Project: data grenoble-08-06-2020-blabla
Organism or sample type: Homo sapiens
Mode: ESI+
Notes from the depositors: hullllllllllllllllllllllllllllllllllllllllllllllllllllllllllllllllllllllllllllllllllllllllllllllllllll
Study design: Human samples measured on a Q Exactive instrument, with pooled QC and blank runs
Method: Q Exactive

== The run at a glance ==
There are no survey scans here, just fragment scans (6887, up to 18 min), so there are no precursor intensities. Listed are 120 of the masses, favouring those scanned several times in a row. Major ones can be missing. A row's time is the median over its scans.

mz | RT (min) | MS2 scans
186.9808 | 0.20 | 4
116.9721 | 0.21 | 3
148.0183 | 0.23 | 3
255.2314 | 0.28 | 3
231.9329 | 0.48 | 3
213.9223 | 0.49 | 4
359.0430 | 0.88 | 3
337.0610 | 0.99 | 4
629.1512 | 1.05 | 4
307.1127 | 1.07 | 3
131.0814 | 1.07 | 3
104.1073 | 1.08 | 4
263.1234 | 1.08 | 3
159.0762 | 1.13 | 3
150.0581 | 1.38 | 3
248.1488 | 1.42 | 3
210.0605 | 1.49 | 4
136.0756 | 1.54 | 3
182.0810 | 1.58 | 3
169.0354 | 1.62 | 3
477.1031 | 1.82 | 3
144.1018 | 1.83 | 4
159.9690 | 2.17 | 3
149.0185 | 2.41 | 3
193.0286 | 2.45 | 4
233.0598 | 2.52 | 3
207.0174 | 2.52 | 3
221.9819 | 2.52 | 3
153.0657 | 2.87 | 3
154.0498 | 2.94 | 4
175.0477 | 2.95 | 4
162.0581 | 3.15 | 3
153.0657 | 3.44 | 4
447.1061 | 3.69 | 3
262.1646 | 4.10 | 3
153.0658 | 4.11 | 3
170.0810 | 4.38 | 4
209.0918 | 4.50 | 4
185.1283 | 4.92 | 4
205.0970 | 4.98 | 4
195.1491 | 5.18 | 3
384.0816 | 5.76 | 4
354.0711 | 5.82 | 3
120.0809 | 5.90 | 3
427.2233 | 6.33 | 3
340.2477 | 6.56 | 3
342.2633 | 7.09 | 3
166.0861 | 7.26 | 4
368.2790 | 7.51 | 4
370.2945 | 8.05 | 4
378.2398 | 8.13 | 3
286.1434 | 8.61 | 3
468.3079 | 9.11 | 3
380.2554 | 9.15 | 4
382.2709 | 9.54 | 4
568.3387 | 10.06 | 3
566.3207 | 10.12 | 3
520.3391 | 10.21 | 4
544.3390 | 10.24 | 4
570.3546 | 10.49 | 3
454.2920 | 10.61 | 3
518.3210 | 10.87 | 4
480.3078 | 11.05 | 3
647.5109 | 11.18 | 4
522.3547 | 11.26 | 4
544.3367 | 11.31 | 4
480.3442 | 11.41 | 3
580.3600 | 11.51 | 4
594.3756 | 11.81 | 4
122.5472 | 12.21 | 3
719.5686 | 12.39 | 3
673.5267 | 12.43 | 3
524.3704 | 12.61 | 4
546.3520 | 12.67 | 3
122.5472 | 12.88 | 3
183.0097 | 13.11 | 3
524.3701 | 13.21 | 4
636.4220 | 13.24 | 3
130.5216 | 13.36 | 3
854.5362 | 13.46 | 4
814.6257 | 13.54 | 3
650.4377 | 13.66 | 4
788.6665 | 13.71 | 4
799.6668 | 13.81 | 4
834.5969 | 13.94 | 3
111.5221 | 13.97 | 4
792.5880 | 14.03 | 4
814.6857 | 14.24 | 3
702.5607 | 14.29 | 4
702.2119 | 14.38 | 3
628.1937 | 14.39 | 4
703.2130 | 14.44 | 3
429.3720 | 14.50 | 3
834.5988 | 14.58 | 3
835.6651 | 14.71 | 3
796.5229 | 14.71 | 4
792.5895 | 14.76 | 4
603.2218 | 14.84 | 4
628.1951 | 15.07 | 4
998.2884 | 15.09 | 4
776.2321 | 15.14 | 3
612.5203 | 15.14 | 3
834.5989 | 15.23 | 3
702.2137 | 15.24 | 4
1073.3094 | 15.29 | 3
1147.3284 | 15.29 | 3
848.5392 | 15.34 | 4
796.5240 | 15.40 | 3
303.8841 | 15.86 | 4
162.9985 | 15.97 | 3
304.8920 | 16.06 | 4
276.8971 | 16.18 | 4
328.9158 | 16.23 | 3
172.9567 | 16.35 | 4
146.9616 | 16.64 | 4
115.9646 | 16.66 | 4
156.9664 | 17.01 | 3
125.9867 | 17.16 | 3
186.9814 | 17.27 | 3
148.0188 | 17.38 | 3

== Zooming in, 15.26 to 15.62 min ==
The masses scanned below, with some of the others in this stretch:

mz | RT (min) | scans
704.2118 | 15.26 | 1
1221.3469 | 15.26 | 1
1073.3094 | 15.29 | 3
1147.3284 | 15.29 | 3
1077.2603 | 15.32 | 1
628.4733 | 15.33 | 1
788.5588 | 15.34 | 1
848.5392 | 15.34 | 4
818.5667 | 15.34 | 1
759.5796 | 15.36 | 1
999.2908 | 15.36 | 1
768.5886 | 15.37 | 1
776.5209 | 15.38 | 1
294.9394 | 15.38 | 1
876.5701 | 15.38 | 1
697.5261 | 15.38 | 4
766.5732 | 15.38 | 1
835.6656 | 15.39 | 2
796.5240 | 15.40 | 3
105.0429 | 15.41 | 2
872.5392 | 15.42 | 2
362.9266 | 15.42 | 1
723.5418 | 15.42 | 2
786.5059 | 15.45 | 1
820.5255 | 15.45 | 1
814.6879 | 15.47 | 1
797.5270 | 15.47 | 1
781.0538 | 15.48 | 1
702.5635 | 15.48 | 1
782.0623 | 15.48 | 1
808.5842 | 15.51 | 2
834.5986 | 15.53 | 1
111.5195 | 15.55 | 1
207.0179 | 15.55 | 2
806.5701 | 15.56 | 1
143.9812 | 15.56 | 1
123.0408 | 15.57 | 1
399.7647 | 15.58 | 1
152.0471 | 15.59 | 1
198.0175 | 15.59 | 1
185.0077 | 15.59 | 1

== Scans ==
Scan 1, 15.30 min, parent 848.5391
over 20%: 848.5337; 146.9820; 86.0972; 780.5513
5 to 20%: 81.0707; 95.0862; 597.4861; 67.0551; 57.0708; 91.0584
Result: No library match. Formula: undetermined.

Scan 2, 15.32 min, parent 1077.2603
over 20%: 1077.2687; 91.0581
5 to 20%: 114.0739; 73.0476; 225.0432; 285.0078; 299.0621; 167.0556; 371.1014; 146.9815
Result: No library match. Formula: undetermined.

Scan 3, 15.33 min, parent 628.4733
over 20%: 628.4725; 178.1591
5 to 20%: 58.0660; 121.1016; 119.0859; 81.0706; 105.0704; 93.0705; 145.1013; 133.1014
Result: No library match. Formula: undetermined.

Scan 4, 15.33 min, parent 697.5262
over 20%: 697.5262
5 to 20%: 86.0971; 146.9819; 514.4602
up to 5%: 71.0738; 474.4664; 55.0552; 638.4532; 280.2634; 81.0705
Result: Likely the lipid SM 32:1;O2 (C37H75N2O6P, [M+Na]+). Confidence 0.74.
Peak formulas, by exact mass:
697.5262 C37H75N2NaO6P+ (precursor)
638.4532 C34H66NNaO6P+ (loss of C3H9N)
514.4602 C32H61NNaO2+
280.2634 C18H34NO+
146.9819 C2H5NaO4P+
86.0971 C5H12N+
81.0705 C6H9+
55.0552 C4H7+

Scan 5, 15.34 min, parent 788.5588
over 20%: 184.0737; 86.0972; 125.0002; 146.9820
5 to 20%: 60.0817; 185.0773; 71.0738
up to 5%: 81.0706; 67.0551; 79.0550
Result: Tentative composition C44H80NNaO7P+. Confidence 0.89. Likely class: Glycerophospholipids.
Peak formulas, by exact mass:
146.9820 C2H5NaO4P+
86.0972 C5H12N+
81.0706 C6H9+
79.0550 C6H7+
67.0551 C5H7+
60.0817 C3H10N+

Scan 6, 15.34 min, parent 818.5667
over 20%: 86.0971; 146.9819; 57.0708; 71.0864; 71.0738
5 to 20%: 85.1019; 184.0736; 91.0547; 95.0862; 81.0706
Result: C45H82NNaO8P+; most likely C45H82NO8P as [M+Na]+. No structure assigned. Confidence 0.90. Likely class: Glycerophospholipids.
Peak formulas, by exact mass:
146.9819 C2H5NaO4P+
95.0862 C7H11+
91.0547 C7H7+
86.0971 C5H12N+
85.1019 C6H13+
81.0706 C6H9+
71.0864 C5H11+
57.0708 C4H9+

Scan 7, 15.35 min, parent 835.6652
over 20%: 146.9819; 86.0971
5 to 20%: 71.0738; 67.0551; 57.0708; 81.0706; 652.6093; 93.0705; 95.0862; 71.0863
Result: Tentative composition C47H93N2NaO6P+. Confidence 0.65.
Peak formulas, by exact mass:
146.9819 C2H5NaO4P+
95.0862 C7H11+
93.0705 C7H9+
86.0971 C5H12N+
81.0706 C6H9+
71.0863 C5H11+
67.0551 C5H7+
57.0708 C4H9+

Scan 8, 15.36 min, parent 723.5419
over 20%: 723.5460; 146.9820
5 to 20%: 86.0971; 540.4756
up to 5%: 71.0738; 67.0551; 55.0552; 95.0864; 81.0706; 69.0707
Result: Likely the lipid SM 34:2;O2 (C39H77N2O6P, [M+Na]+). Confidence 0.84.
Peak formulas, by exact mass:
723.5460 C39H77N2NaO6P+ (precursor)
540.4756 C34H63NNaO2+
146.9820 C2H5NaO4P+
95.0864 C7H11+
86.0971 C5H12N+
81.0706 C6H9+
69.0707 C5H9+
67.0551 C5H7+
55.0552 C4H7+

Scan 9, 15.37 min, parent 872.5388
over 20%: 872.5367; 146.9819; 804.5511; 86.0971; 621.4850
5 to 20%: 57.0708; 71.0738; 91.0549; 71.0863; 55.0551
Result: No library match. Formula: undetermined.

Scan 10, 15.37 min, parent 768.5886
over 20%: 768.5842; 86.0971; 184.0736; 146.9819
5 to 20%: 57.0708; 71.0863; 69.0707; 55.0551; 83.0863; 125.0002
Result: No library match. Formula: undetermined.

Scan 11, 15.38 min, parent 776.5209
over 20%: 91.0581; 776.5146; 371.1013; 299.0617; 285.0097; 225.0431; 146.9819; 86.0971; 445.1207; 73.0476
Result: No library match. Formula: undetermined.

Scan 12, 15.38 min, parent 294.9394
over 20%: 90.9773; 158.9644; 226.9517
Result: Reads as salt cluster ion. Confidence 0.97.

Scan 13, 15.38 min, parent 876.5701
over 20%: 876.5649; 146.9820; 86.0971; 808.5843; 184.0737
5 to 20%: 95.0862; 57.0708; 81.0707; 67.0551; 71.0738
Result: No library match. Formula: undetermined.

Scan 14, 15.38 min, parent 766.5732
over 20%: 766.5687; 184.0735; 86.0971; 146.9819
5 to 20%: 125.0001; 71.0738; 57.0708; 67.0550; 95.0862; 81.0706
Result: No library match. Formula: undetermined.

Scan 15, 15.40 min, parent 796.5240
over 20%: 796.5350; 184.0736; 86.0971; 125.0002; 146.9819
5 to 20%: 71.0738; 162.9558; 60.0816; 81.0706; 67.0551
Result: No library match. Formula: undetermined.

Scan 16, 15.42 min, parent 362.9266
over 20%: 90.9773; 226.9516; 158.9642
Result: Reads as salt cluster ion. Confidence 0.80.

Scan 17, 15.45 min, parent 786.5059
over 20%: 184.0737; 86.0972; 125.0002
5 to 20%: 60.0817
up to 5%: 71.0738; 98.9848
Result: Tentative composition C43H74NNaO8P+. Another ion of the same compound would help confirm this. Confidence 0.74.
Peak formulas, by exact mass:
86.0972 C5H12N+
60.0817 C3H10N+

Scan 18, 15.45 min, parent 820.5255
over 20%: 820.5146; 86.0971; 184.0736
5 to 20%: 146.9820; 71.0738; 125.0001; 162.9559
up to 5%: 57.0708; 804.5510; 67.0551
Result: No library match. Formula: undetermined.

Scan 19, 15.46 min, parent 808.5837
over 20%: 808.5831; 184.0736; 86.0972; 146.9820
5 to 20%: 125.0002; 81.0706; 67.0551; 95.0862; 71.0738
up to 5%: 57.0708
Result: Tentative composition C44H84NNaO8P+. Confidence 0.52. Likely class: Glycerophospholipids.
Peak formulas, by exact mass:
808.5831 C44H84NNaO8P+ (precursor)
146.9820 C2H5NaO4P+
95.0862 C7H11+
86.0972 C5H12N+
81.0706 C6H9+
67.0551 C5H7+
57.0708 C4H9+

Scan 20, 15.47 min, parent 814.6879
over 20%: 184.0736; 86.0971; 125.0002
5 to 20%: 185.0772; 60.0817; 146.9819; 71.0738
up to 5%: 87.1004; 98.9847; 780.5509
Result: Lipid SM 42:2;O2 (C47H93N2O6P, [M+H]+); chains and positions are not fixed. The selected precursor is its M+1 isotope peak. Confidence 0.93.

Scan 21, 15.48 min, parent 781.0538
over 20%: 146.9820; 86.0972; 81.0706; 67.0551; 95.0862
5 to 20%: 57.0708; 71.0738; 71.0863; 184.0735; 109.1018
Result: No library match. Formula: undetermined.

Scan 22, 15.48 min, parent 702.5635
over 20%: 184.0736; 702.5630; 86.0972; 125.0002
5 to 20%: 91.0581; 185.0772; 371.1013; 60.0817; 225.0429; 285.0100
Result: Likely the lipid SM 34:2;O2 (C39H77N2O6P, [M+H]+). The selected precursor is its M+1 isotope peak. Confidence 0.73.

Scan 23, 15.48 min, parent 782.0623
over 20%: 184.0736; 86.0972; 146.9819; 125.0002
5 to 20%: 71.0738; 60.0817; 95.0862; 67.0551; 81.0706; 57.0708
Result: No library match. Formula: undetermined.

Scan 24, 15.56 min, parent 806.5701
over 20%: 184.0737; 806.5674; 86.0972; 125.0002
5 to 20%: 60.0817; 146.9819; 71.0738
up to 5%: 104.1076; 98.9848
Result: Likely the lipid PC 38:6 (C46H80NO8P, [M+H]+). Confidence 0.81.
Peak formulas, by exact mass:
806.5674 C46H81NO8P+ (precursor)
184.0737 C5H15NO4P+
125.0002 C2H6O4P+
86.0972 C5H12N+
60.0817 C3H10N+

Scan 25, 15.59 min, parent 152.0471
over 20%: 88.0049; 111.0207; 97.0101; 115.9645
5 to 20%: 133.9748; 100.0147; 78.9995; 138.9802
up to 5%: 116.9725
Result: Tentative composition C4H11NO3P+. Another ion of the same compound would help confirm this. Much of the strong signal is not assigned to this ion.

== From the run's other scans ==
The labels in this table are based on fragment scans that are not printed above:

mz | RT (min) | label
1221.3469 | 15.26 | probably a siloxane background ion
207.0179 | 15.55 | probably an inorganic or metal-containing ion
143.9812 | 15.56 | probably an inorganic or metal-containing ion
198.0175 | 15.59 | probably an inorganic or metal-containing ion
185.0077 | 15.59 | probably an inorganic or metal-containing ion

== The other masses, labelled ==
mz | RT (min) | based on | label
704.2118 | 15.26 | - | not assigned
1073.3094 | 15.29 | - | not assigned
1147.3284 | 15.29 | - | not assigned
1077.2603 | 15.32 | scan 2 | not assigned
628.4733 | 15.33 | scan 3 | not assigned
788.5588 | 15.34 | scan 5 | tentatively C44H80NNaO7P+
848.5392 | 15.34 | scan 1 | not assigned
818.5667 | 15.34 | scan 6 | probably C45H82NO8P [M+Na]+
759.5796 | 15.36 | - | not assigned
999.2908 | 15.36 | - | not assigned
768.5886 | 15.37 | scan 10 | not assigned
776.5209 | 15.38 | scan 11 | not assigned
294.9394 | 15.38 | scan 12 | probably a salt cluster ion
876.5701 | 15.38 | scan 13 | not assigned
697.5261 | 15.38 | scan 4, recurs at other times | likely SM 32:1;O2, C37H75N2O6P [M+Na]+ (perhaps background, or a peak's tail)
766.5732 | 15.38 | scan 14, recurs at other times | not assigned (perhaps background, or a peak's tail)
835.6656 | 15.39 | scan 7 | tentatively C47H93N2NaO6P+
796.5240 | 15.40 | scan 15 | not assigned
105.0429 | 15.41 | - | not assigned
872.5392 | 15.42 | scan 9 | not assigned
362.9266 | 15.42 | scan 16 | probably a salt cluster ion
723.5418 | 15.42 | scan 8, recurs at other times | likely SM 34:2;O2, C39H77N2O6P [M+Na]+ (perhaps background, or a peak's tail)
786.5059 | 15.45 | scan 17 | tentatively C43H74NNaO8P+
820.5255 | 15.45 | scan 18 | not assigned
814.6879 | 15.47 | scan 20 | perhaps an isotope peak of C47H94N2O6P+
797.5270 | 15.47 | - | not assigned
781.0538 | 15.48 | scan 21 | not assigned
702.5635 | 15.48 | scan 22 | perhaps an isotope peak of C39H78N2O6P+
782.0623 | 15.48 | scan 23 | not assigned
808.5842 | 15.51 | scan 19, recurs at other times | tentatively C44H84NNaO8P+ (perhaps background, or a peak's tail)
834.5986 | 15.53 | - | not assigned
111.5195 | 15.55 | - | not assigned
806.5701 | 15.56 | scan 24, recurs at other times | likely PC 38:6, C46H80NO8P [M+H]+ (perhaps background, or a peak's tail)
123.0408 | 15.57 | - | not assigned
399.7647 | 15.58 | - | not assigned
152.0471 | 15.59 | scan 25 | tentatively C4H11NO3P+ (the spectrum may be mixed)